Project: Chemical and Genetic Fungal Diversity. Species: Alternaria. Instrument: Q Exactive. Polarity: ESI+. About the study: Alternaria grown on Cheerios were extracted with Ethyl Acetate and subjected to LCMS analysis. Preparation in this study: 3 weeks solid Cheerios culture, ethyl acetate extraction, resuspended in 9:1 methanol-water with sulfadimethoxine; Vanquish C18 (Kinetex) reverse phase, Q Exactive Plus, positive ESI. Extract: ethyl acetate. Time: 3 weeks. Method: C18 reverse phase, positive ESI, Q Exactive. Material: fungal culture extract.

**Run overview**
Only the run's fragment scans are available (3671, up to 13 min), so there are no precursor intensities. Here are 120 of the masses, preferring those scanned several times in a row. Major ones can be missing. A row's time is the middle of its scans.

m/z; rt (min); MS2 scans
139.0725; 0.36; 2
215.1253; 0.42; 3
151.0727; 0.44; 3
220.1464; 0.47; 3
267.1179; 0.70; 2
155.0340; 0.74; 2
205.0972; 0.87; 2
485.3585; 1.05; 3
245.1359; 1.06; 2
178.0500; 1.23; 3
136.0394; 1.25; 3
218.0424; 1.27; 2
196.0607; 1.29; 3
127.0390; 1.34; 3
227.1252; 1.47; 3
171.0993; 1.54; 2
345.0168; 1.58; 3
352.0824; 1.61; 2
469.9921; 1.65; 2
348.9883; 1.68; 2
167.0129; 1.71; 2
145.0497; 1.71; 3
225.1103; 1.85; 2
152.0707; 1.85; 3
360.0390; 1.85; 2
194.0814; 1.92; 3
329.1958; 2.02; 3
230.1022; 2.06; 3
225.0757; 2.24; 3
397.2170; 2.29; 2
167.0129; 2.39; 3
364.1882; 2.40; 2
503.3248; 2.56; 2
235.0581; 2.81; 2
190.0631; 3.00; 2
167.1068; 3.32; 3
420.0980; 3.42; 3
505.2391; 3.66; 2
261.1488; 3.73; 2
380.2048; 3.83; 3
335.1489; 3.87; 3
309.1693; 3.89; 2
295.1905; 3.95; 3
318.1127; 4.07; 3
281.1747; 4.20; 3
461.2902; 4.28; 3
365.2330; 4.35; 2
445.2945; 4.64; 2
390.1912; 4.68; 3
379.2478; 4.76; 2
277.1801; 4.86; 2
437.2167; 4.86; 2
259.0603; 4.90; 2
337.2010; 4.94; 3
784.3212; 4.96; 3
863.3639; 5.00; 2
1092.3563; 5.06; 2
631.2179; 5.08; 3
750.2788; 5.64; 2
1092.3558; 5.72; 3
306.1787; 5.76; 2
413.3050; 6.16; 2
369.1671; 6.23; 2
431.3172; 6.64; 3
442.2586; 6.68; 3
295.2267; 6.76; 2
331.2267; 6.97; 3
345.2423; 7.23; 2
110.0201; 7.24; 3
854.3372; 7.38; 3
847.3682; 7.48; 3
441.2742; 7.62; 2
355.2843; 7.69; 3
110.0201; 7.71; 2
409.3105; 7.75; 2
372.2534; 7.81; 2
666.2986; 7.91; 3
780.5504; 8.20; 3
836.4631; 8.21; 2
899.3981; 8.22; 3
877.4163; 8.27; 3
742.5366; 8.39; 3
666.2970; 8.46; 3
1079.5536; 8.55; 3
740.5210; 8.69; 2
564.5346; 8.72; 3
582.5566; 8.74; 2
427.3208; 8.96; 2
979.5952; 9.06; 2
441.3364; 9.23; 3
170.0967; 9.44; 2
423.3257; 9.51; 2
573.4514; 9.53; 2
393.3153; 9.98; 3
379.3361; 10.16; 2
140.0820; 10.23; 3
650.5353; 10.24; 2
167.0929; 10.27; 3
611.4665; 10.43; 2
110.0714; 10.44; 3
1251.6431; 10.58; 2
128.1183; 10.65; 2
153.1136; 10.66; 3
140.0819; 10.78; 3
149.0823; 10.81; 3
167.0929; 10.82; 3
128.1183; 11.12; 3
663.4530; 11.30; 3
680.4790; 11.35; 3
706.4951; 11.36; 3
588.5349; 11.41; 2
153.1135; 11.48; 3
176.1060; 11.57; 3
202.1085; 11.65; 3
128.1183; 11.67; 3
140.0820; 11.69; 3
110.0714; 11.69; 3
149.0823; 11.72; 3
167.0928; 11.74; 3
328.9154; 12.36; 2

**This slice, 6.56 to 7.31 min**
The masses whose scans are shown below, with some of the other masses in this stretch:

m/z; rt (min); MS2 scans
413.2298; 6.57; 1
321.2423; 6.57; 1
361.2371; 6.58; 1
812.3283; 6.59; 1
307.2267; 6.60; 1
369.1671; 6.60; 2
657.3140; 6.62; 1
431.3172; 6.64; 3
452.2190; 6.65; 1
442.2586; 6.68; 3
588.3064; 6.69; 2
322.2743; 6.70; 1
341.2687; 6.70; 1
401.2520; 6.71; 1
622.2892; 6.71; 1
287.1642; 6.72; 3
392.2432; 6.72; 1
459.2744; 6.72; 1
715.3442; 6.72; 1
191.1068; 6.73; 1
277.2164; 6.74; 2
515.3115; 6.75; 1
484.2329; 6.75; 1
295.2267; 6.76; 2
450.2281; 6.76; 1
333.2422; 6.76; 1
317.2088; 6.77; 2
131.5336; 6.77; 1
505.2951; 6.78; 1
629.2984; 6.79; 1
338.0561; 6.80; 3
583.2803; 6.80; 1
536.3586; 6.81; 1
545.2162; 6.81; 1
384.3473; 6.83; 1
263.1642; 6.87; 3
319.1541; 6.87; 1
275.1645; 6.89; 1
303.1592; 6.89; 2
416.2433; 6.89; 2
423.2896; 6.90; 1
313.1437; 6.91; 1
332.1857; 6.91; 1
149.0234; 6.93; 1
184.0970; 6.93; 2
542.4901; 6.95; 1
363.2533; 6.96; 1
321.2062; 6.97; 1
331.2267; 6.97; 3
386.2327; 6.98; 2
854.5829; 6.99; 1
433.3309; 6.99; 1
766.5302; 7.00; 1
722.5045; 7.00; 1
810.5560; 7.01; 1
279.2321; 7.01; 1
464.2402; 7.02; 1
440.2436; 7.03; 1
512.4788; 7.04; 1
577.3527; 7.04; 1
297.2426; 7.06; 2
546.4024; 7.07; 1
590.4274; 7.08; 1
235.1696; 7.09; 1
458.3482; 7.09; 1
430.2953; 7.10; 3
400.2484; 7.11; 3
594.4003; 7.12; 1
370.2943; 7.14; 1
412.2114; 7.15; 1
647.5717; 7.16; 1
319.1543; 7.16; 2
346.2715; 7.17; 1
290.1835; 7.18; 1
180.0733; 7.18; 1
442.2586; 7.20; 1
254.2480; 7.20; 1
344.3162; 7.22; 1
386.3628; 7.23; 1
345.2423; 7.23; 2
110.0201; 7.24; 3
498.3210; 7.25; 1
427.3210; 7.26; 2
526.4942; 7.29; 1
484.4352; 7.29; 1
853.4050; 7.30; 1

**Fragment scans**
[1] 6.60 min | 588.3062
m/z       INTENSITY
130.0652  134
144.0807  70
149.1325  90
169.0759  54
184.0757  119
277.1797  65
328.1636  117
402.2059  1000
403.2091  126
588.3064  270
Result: Ion formula probably C34H42N3O6+.
Assigned peaks:
m/z 130.0652 C9H8N+
m/z 144.0807 C10H10N+
m/z 149.1325 C11H17+
m/z 169.0759 C11H9N2+
m/z 184.0757 C12H10NO+
m/z 277.1797 C17H25O3+
m/z 328.1636 C15H24N2O6+•
m/z 402.2059 C26H28NO3+
m/z 588.3064 C34H42N3O6+ precursor

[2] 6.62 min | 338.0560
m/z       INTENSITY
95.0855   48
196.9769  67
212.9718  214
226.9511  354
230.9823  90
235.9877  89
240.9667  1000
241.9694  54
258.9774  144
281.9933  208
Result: Reads as inorganic or metal-containing ion.

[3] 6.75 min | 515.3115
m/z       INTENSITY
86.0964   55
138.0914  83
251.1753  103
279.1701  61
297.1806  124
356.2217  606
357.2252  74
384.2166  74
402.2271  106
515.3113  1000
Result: Ion formula probably C29H43N2O6+. Likely class: Carboxylic acids and derivatives.
Assigned peaks:
m/z 86.0964 C5H12N+
m/z 138.0914 C8H12NO+
m/z 251.1753 C14H23N2O2+
m/z 279.1701 C15H23N2O3+
m/z 297.1806 C15H25N2O4+
m/z 356.2217 C22H30NO3+
m/z 384.2166 C23H30NO4+
m/z 402.2271 C23H32NO5+
m/z 515.3113 C29H43N2O6+ precursor

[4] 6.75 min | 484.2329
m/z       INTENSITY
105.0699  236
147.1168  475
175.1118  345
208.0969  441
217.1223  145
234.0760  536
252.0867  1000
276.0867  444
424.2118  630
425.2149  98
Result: Composition C27H34NO7+; not identified further.
Assigned peaks:
m/z 105.0699 C8H9+
m/z 147.1168 C11H15+
m/z 175.1118 C12H15O+
m/z 208.0969 C11H14NO3+
m/z 217.1223 C14H17O2+
m/z 234.0760 C12H12NO4+
m/z 252.0867 C12H14NO5+
m/z 276.0867 C14H14NO5+
m/z 424.2118 C25H30NO5+

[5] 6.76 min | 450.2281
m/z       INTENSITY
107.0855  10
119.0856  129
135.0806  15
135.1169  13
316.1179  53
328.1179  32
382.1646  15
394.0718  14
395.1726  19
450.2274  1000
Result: Neutral losses: C5H8 to 382.1646. Ranked ion formulas (unconfirmed): C27H32NO5+ 0.65. If C27H32NO5+: assigned product ions: 382.1646 C22H24NO5+, 328.1179 C18H18NO5+, 316.1179 C17H18NO5+, 135.1169 C10H15+, 135.0806 C9H11O+, 119.0856 C9H11+, 107.0855 C8H11+.

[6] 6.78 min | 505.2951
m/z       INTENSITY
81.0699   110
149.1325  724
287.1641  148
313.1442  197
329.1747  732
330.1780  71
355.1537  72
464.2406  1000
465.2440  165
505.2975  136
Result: Ion formula probably C32H41O5+. This ion alone may not settle the call.
Assigned peaks:
m/z 81.0699 C6H9+
m/z 149.1325 C11H17+
m/z 287.1641 C18H23O3+
m/z 313.1442 C19H21O4+
m/z 329.1747 C20H25O4+
m/z 355.1537 C21H23O5+
m/z 505.2975 C32H41O5+ precursor

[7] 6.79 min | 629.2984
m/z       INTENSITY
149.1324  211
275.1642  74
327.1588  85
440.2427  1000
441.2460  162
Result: Small ions: 149.1324 C11H17+. Ranked ion formulas (unconfirmed): C38H42N2NaO5+ 0.19.

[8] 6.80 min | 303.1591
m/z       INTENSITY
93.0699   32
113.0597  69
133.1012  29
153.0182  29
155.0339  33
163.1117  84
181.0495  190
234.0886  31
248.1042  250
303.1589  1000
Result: Composition C18H23O4+; not identified further.
Assigned peaks:
m/z 93.0699 C7H9+
m/z 113.0597 C6H9O2+
m/z 133.1012 C10H13+
m/z 153.0182 C7H5O4+
m/z 155.0339 C7H7O4+
m/z 163.1117 C11H15O+
m/z 181.0495 C9H9O4+
m/z 234.0886 C13H14O4+•
m/z 248.1042 C14H16O4+•
m/z 303.1589 C18H23O4+ precursor

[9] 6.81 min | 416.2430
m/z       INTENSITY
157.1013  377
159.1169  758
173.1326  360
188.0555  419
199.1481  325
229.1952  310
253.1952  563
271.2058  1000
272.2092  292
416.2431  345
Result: Likely formula C24H33NO5 ([M+H]+, ion C24H34NO5+).
Assigned peaks:
m/z 157.1013 C12H13+
m/z 159.1169 C12H15+
m/z 173.1326 C13H17+
m/z 188.0555 C7H10NO5+
m/z 199.1481 C15H19+
m/z 229.1952 C17H25+
m/z 253.1952 C19H25+
m/z 271.2058 C19H27O+
m/z 416.2431 C24H34NO5+ precursor

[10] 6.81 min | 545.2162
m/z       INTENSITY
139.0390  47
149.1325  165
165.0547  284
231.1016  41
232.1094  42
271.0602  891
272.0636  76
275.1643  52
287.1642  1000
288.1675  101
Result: Ion formula probably C32H33O8+. A better scan would help confirm this.
Assigned peaks:
m/z 139.0390 C7H7O3+
m/z 149.1325 C11H17+
m/z 165.0547 C9H9O3+
m/z 231.1016 C14H15O3+
m/z 271.0602 C15H11O5+
m/z 275.1643 C17H23O3+
m/z 287.1642 C18H23O3+

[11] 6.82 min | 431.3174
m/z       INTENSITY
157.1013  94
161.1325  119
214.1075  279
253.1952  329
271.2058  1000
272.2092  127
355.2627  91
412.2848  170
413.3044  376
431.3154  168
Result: Likely formula C27H42O4 ([M+H]+, ion C27H43O4+). Likely class: Steroids and steroid derivatives.
Assigned peaks:
m/z 157.1013 C12H13+
m/z 161.1325 C12H17+
m/z 253.1952 C19H25+
m/z 271.2058 C19H27O+
m/z 355.2627 C24H35O2+
m/z 413.3044 C27H41O3+
m/z 431.3154 C27H43O4+ precursor

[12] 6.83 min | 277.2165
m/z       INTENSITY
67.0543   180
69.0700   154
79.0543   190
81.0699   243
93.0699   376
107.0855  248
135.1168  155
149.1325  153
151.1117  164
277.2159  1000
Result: Composition C18H29O2+; not identified further.
Assigned peaks:
m/z 67.0543 C5H7+
m/z 69.0700 C5H9+
m/z 79.0543 C6H7+
m/z 81.0699 C6H9+
m/z 93.0699 C7H9+
m/z 107.0855 C8H11+
m/z 135.1168 C10H15+
m/z 149.1325 C11H17+
m/z 151.1117 C10H15O+
m/z 277.2159 C18H29O2+ precursor

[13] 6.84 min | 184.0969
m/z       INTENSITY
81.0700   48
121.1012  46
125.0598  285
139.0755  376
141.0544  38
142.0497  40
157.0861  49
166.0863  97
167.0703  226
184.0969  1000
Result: Likely formula C9H13NO3 ([M+H]+, ion C9H14NO3+).
Assigned peaks:
m/z 81.0700 C6H9+
m/z 125.0598 C7H9O2+
m/z 139.0755 C8H11O2+
m/z 141.0544 C7H9O3+
m/z 142.0497 C6H8NO3+
m/z 157.0861 C8H13O3+
m/z 166.0863 C9H12NO2+
m/z 167.0703 C9H11O3+
m/z 184.0969 C9H14NO3+ precursor
Candidates for C9H13NO3 [M+H]+, with the chance of each:
3-Aipta, CC(=O)C1=C(O)C(C(C)C)NC1=O 15%
something else 85%

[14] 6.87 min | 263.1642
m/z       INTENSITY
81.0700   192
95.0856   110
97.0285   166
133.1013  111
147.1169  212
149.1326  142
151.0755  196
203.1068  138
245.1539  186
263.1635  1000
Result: Composition C16H23O3+; not identified further.
Assigned peaks:
m/z 81.0700 C6H9+
m/z 95.0856 C7H11+
m/z 97.0285 C5H5O2+
m/z 133.1013 C10H13+
m/z 147.1169 C11H15+
m/z 149.1326 C11H17+
m/z 151.0755 C9H11O2+
m/z 203.1068 C13H15O2+
m/z 245.1539 C16H21O2+
m/z 263.1635 C16H23O3+ precursor
Candidates for C16H24O4 [M+H-H2O]+, with the chance of each:
CC1CCCC=CC2CC(O)CC2C(O)C=CC(=O)O1 28%
something else 72%

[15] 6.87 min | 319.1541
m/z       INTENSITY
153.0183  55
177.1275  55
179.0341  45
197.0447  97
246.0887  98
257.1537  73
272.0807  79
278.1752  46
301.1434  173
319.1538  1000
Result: Ion formula probably C18H23O5+.
Assigned peaks:
m/z 153.0183 C7H5O4+
m/z 177.1275 C12H17O+
m/z 179.0341 C9H7O4+
m/z 197.0447 C9H9O5+
m/z 246.0887 C14H14O4+•
m/z 257.1537 C17H21O2+
m/z 301.1434 C18H21O4+
m/z 319.1538 C18H23O5+ precursor

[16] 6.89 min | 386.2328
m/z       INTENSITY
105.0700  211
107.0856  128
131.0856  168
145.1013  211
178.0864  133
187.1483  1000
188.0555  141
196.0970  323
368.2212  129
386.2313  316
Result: Level 3: related to the [M+H]+ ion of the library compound, CC=CC=CC1C=CC2CC(C)CCC2C1(C)C(=O)c1c(O)[nH]c(C(C)O)c1O, with -CH2 (-14.0157 Da). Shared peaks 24, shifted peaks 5. That gives C23H31NO4 ([M+H]+). The link is tentative.
Assigned peaks:
m/z 105.0700 C8H9+
m/z 107.0856 C8H11+
m/z 131.0856 C10H11+
m/z 145.1013 C11H13+
m/z 178.0864 C10H12NO2+
m/z 187.1483 C14H19+
m/z 196.0970 C10H14NO3+
m/z 368.2212 C23H30NO3+
m/z 386.2313 C23H32NO4+ precursor

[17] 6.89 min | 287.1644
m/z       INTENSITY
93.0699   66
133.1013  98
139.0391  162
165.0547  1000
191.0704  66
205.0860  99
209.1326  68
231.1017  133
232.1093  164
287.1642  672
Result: Composition C18H23O3+; not identified further.
Assigned peaks:
m/z 93.0699 C7H9+
m/z 133.1013 C10H13+
m/z 139.0391 C7H7O3+
m/z 165.0547 C9H9O3+
m/z 191.0704 C11H11O3+
m/z 205.0860 C12H13O3+
m/z 209.1326 C16H17+
m/z 231.1017 C14H15O3+
m/z 232.1093 C14H16O3+•
m/z 287.1642 C18H23O3+ precursor

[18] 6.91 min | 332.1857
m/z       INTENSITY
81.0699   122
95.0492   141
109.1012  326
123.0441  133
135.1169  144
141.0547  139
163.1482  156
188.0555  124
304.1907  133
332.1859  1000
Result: Composition C19H26NO4+; not identified further.
Assigned peaks:
m/z 81.0699 C6H9+
m/z 95.0492 C6H7O+
m/z 109.1012 C8H13+
m/z 123.0441 C7H7O2+
m/z 135.1169 C10H15+
m/z 141.0547 C7H9O3+
m/z 163.1482 C12H19+
m/z 304.1907 C18H26NO3+
m/z 332.1859 C19H26NO4+ precursor

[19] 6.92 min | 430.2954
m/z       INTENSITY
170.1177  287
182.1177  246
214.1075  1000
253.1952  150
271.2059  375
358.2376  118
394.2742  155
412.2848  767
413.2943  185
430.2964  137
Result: C26H39NO4, [M+H]+, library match (level 2). SMILES C(C)C(C)c1c(O)c(C(=O)C2C3C(C)CC(C)CC3C=CC2C2(C)OC2C)c(O)n1C.
Assigned peaks:
m/z 170.1177 C9H16NO2+ from *c1c(O)c(C(C)CC)n(C)c1O
m/z 182.1177 C10H16NO2+
m/z 214.1075 C10H16NO4+
m/z 358.2376 C22H32NO3+ from *C1C=CC2CC(C)CC(C)C2C1C(=O)c1c(O)c(C(C)CC)n(C)c1O
m/z 394.2742 C26H36NO2+
m/z 412.2848 C26H38NO3+
m/z 430.2964 C26H40NO4+ precursor

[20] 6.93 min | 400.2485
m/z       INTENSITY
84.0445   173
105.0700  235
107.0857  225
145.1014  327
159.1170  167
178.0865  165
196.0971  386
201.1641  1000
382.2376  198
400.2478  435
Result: Level 3: C24H33NO4 | [M+H]+ | Altersetin or isomer | CC=CC=CC1C=CC2CC(C)CCC2C1(C)C(O)=C1C(=O)C(C(C)O)N=C1O Could also be CC=CC=CC1C=CC2CC(C)CCC2C1(C)C(=O)c1c(O)[nH]c(C(C)O)c1O. Compound class: Organoheterocyclic compounds / Pyrrolines.
Assigned peaks:
m/z 84.0445 C4H6NO+
m/z 105.0700 C8H9+
m/z 107.0857 C8H11+
m/z 145.1014 C11H13+
m/z 159.1170 C12H15+
m/z 178.0865 C10H12NO2+
m/z 196.0971 C10H14NO3+
m/z 201.1641 C15H21+
m/z 382.2376 C24H32NO3+
m/z 400.2478 C24H34NO4+ precursor

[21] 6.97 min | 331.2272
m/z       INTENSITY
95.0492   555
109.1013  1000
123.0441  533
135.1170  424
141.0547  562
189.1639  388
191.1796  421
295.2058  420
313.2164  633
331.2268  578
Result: Composition C21H31O3+; not identified further. Likely class: Prenol lipids.
Assigned peaks:
m/z 95.0492 C6H7O+
m/z 109.1013 C8H13+
m/z 123.0441 C7H7O2+
m/z 135.1170 C10H15+
m/z 141.0547 C7H9O3+
m/z 189.1639 C14H21+
m/z 191.1796 C14H23+
m/z 295.2058 C21H27O+
m/z 313.2164 C21H29O2+
m/z 331.2268 C21H31O3+ precursor

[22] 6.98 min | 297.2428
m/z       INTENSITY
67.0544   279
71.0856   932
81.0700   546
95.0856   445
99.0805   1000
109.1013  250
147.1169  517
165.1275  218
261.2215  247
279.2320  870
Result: Composition C18H33O3+; not identified further.
Assigned peaks:
m/z 67.0544 C5H7+
m/z 71.0856 C5H11+
m/z 81.0700 C6H9+
m/z 95.0856 C7H11+
m/z 99.0805 C6H11O+
m/z 109.1013 C8H13+
m/z 147.1169 C11H15+
m/z 165.1275 C11H17O+
m/z 261.2215 C18H29O+
m/z 279.2320 C18H31O2+

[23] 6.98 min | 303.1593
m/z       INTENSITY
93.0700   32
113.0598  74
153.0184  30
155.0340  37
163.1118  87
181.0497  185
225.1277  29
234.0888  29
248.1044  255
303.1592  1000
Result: Likely formula C18H22O4 ([M+H]+, ion C18H23O4+).
Assigned peaks:
m/z 93.0700 C7H9+
m/z 113.0598 C6H9O2+
m/z 153.0184 C7H5O4+
m/z 155.0340 C7H7O4+
m/z 163.1118 C11H15O+
m/z 181.0497 C9H9O4+
m/z 225.1277 C16H17O+
m/z 234.0888 C13H14O4+•
m/z 248.1044 C14H16O4+•
m/z 303.1592 C18H23O4+ precursor
Candidates for C18H22O4 [M+H]+, with the chance of each:
Solanapyrone A, COc1cc(C2C(C)C=CC3CCCCC32)oc(=O)c1C=O 15%
prosolanapyrone III, CC=CC=CCCCCC=Cc1cc(OC)c(C=O)c(=O)o1 10%
C=C1CCC(=C(C)C)CC1CC1=C(O)C(=O)C(OC)=CC1=O 4%
something else 71%

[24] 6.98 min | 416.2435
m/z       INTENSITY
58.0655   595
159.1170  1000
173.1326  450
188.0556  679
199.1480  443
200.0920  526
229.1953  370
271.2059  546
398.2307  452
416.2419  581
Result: Likely formula C24H33NO5 ([M+H]+, ion C24H34NO5+).
Assigned peaks:
m/z 58.0655 C3H8N+
m/z 159.1170 C12H15+
m/z 173.1326 C13H17+
m/z 188.0556 C7H10NO5+
m/z 199.1480 C15H19+
m/z 200.0920 C9H14NO4+
m/z 229.1953 C17H25+
m/z 271.2059 C19H27O+
m/z 416.2419 C24H34NO5+ precursor

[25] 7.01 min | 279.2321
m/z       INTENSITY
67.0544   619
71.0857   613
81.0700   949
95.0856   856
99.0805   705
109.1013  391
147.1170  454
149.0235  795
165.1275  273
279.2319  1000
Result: Composition C18H31O2+; not identified further. Likely class: Fatty Acyls.
Assigned peaks:
m/z 67.0544 C5H7+
m/z 71.0857 C5H11+
m/z 81.0700 C6H9+
m/z 95.0856 C7H11+
m/z 99.0805 C6H11O+
m/z 109.1013 C8H13+
m/z 147.1170 C11H15+
m/z 165.1275 C11H17O+
m/z 279.2319 C18H31O2+ precursor

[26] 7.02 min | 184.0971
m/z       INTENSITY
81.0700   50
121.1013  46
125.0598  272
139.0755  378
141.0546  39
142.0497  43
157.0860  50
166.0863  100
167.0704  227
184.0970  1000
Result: Likely formula C9H13NO3 ([M+H]+, ion C9H14NO3+).
Assigned peaks:
m/z 81.0700 C6H9+
m/z 125.0598 C7H9O2+
m/z 139.0755 C8H11O2+
m/z 141.0546 C7H9O3+
m/z 142.0497 C6H8NO3+
m/z 157.0860 C8H13O3+
m/z 166.0863 C9H12NO2+
m/z 167.0704 C9H11O3+
m/z 184.0970 C9H14NO3+ precursor
Candidates for C9H13NO3 [M+H]+, with the chance of each:
3-Aipta, CC(=O)C1=C(O)C(C(C)C)NC1=O 15%
something else 85%

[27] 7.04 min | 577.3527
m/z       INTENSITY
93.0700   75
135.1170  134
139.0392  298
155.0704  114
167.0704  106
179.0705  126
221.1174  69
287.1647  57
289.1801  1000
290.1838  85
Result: Composition C36H49O6+; not identified further. Likely class: Pyrans.
Assigned peaks:
m/z 93.0700 C7H9+
m/z 135.1170 C10H15+
m/z 139.0392 C7H7O3+
m/z 155.0704 C8H11O3+
m/z 167.0704 C9H11O3+
m/z 179.0705 C10H11O3+
m/z 221.1174 C13H17O3+
m/z 287.1647 C18H23O3+
m/z 289.1801 C18H25O3+

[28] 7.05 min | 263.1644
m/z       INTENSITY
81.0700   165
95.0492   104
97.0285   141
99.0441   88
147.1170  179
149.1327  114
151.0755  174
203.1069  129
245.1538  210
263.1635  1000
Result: Composition C16H23O3+; not identified further.
Assigned peaks:
m/z 81.0700 C6H9+
m/z 95.0492 C6H7O+
m/z 97.0285 C5H5O2+
m/z 99.0441 C5H7O2+
m/z 147.1170 C11H15+
m/z 149.1327 C11H17+
m/z 151.0755 C9H11O2+
m/z 203.1069 C13H15O2+
m/z 245.1538 C16H21O2+
m/z 263.1635 C16H23O3+ precursor

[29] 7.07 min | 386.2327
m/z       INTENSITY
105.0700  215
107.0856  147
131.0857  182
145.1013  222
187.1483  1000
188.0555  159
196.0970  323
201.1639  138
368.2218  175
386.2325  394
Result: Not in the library, but it fragments like a known compound (CC=CC=CC1C=CC2CC(C)CCC2C1(C)C(=O)c1c(O)[nH]c(C(C)O)c1O) offset by -14.0157 = -CH2. 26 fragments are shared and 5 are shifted. Likely C23H31NO4, observed as [M+H]+. Probably one CH2 fewer (demethylated form or lower homolog); the site is not known. The formula is firmer than the structure.
Assigned peaks:
m/z 105.0700 C8H9+
m/z 107.0856 C8H11+
m/z 131.0857 C10H11+
m/z 145.1013 C11H13+
m/z 187.1483 C14H19+
m/z 196.0970 C10H14NO3+
m/z 201.1639 C15H21+
m/z 368.2218 C23H30NO3+
m/z 386.2325 C23H32NO4+ precursor

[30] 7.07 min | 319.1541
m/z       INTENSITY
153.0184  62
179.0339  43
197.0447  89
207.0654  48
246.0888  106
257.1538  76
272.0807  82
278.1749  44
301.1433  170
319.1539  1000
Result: Likely formula C18H22O5 ([M+H]+, ion C18H23O5+).
Assigned peaks:
m/z 153.0184 C7H5O4+
m/z 179.0339 C9H7O4+
m/z 197.0447 C9H9O5+
m/z 207.0654 C11H11O4+
m/z 246.0888 C14H14O4+•
m/z 257.1538 C17H21O2+
m/z 301.1433 C18H21O4+
m/z 319.1539 C18H23O5+ precursor

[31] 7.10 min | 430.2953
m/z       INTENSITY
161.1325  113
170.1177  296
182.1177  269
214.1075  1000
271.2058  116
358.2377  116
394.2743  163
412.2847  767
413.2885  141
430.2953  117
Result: Level 2: C26H39NO4 | [M+H]+ | n1(C)c(O)c(C(=O)C2C3C(C)CC(C)CC3C=CC2C2(C)OC2C)c(O)c1C(C)CC.
Assigned peaks:
m/z 161.1325 C12H17+
m/z 170.1177 C9H16NO2+ from *c1c(O)c(C(C)CC)n(C)c1O
m/z 182.1177 C10H16NO2+
m/z 214.1075 C10H16NO4+
m/z 358.2377 C22H32NO3+ from *C1C=CC2CC(C)CC(C)C2C1C(=O)c1c(O)c(C(C)CC)n(C)c1O
m/z 394.2743 C26H36NO2+
m/z 412.2847 C26H38NO3+
m/z 430.2953 C26H40NO4+ precursor

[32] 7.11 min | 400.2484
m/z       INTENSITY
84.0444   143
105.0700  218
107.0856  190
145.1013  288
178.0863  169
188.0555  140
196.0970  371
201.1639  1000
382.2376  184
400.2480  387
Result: [M+H]+ of Altersetin (C24H33NO4); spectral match. CC=CC=CC1C=CC2CC(C)CCC2C1(C)C(O)=C1C(=O)C(C(C)O)N=C1O Ambiguous: CC=CC=CC1C=CC2CC(C)CCC2C1(C)C(=O)c1c(O)[nH]c(C(C)O)c1O fits too. Belongs to Organoheterocyclic compounds / Pyrrolines.
Assigned peaks:
m/z 84.0444 C4H6NO+
m/z 105.0700 C8H9+
m/z 107.0856 C8H11+
m/z 145.1013 C11H13+
m/z 178.0863 C10H12NO2+
m/z 196.0970 C10H14NO3+
m/z 201.1639 C15H21+
m/z 382.2376 C24H32NO3+
m/z 400.2480 C24H34NO4+ precursor

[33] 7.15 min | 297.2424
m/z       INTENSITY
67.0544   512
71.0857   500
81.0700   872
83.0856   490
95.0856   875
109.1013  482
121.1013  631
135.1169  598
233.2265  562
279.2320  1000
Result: Composition C18H33O3+; not identified further.
Assigned peaks:
m/z 67.0544 C5H7+
m/z 71.0857 C5H11+
m/z 81.0700 C6H9+
m/z 83.0856 C6H11+
m/z 95.0856 C7H11+
m/z 109.1013 C8H13+
m/z 121.1013 C9H13+
m/z 135.1169 C10H15+
m/z 233.2265 C17H29+
m/z 279.2320 C18H31O2+

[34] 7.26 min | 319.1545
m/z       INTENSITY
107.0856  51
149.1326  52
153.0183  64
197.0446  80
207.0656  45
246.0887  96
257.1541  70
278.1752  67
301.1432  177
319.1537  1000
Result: Likely formula C18H22O5 ([M+H]+, ion C18H23O5+).
Assigned peaks:
m/z 107.0856 C8H11+
m/z 149.1326 C11H17+
m/z 153.0183 C7H5O4+
m/z 197.0446 C9H9O5+
m/z 207.0656 C11H11O4+
m/z 246.0887 C14H14O4+•
m/z 257.1541 C17H21O2+
m/z 301.1432 C18H21O4+
m/z 319.1537 C18H23O5+ precursor

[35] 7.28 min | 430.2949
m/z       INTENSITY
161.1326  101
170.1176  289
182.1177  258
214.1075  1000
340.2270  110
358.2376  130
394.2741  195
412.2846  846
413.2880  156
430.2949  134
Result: [M+H]+ of C26H39NO4; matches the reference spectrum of CCC(C)c1c(O)c(C(=O)C2C3C(C)CC(C)CC3C=CC2C2(C)OC2C)c(O)n1C.
Assigned peaks:
m/z 161.1326 C12H17+
m/z 170.1176 C9H16NO2+ from *c1c(O)c(C(C)CC)n(C)c1O
m/z 182.1177 C10H16NO2+
m/z 214.1075 C10H16NO4+
m/z 340.2270 C22H30NO2+
m/z 358.2376 C22H32NO3+ from *C1C=CC2CC(C)CC(C)C2C1C(=O)c1c(O)c(C(C)CC)n(C)c1O
m/z 394.2741 C26H36NO2+
m/z 412.2846 C26H38NO3+
m/z 430.2949 C26H40NO4+ precursor

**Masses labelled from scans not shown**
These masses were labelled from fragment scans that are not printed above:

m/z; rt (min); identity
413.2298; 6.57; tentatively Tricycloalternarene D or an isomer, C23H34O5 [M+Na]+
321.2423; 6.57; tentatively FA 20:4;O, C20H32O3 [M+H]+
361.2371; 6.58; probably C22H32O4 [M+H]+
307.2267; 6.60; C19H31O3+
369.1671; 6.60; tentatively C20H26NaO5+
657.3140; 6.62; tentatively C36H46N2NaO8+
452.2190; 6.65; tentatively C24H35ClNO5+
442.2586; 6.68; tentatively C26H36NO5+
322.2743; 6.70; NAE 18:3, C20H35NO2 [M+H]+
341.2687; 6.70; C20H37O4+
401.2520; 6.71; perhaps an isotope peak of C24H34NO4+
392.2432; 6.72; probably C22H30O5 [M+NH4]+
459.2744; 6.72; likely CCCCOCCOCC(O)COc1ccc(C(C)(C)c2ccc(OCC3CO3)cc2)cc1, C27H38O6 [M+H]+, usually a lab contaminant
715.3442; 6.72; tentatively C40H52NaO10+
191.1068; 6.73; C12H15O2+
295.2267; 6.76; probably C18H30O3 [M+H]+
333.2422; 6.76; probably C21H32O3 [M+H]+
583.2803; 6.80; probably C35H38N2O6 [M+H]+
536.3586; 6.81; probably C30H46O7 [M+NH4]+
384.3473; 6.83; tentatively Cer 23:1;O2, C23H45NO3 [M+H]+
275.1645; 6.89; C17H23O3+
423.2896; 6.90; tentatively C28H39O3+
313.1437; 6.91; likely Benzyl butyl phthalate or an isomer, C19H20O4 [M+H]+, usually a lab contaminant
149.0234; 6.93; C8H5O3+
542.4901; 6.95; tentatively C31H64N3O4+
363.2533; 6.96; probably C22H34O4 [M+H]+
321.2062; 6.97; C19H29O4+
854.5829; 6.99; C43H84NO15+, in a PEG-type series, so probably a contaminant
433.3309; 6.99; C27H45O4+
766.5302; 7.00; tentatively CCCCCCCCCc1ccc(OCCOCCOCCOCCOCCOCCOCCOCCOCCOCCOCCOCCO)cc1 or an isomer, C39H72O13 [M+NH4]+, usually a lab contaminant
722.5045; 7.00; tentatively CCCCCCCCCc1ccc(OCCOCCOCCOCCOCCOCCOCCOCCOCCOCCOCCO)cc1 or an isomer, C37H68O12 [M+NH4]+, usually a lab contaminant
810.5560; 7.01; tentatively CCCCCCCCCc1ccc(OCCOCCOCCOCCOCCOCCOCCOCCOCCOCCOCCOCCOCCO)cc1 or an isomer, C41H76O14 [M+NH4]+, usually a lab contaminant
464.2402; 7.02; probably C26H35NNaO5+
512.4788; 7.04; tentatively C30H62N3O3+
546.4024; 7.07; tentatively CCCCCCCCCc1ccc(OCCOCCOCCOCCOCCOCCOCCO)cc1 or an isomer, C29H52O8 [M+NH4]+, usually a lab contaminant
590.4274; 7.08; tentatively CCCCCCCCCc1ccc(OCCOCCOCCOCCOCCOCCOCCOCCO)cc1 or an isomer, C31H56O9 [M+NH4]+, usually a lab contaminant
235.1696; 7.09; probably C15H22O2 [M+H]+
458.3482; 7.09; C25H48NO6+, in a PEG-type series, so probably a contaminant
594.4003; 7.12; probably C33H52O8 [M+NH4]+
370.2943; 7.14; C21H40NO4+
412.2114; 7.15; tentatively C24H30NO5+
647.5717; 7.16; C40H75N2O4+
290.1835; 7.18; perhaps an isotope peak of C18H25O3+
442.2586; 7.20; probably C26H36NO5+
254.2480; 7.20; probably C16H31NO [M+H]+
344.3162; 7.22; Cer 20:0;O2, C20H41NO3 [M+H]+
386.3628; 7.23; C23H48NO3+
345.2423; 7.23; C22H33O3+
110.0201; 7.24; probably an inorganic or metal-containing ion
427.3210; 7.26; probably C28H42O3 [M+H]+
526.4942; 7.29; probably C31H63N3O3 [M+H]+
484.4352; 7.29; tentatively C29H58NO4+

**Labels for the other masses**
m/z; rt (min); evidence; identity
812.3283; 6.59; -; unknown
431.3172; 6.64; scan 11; probably C27H42O4 [M+H]+
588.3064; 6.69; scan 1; tentatively C34H42N3O6+
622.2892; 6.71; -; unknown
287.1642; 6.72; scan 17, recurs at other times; C18H23O3+ (perhaps background, or a peak's tail)
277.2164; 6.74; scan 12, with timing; probably [M+H-H2O]+ of the molecule that gives 295.2267 (C18H30O3)
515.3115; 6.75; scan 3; tentatively C29H43N2O6+
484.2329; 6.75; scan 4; C27H34NO7+
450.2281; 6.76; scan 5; unknown
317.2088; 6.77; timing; probably [M+Na]+ of the molecule that gives 295.2267 (C18H30O3)
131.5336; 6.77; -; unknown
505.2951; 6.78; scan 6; tentatively C32H41O5+
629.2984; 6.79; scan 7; unknown
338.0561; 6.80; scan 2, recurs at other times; probably an inorganic or metal-containing ion (perhaps background, or a peak's tail)
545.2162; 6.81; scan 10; tentatively C32H33O8+
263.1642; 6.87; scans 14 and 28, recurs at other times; C16H23O3+ (perhaps background, or a peak's tail)
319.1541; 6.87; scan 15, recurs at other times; tentatively C18H23O5+ (perhaps background, or a peak's tail)
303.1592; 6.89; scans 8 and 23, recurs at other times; probably C18H22O4 [M+H]+ (perhaps background, or a peak's tail)
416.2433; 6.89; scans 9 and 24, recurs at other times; probably C24H33NO5 [M+H]+ (perhaps background, or a peak's tail)
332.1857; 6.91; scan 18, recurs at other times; C19H26NO4+ (perhaps background, or a peak's tail)
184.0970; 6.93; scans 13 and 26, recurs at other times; probably C9H13NO3 [M+H]+ (perhaps background, or a peak's tail)
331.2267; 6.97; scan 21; C21H31O3+
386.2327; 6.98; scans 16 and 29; probably C23H31NO4 [M+H]+
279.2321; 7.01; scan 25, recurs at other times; C18H31O2+ (perhaps background, or a peak's tail)
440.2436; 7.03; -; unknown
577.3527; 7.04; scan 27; C36H49O6+
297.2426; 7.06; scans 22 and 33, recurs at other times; C18H33O3+ (perhaps background, or a peak's tail)
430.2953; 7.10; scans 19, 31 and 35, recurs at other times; putatively CCC(C)c1c(O)c(C(=O)C2C3C(C)CC(C)CC3C=CC2C2(C)OC2C)c(O)n1C, C26H39NO4 [M+H]+ (perhaps background, or a peak's tail)
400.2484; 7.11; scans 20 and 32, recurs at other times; putatively Altersetin or an isomer, C24H33NO4 [M+H]+ (perhaps background, or a peak's tail)
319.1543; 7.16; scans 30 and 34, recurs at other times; probably C18H22O5 [M+H]+ (perhaps background, or a peak's tail)
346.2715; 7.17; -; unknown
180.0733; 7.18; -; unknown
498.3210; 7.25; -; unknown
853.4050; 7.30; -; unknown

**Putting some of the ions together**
- At 6.76 min, 3 masses probably come from one molecule, C18H30O3: 295.2267 [M+H]+, 317.2088 [M+Na]+ and 277.2164 [M+H-H2O]+.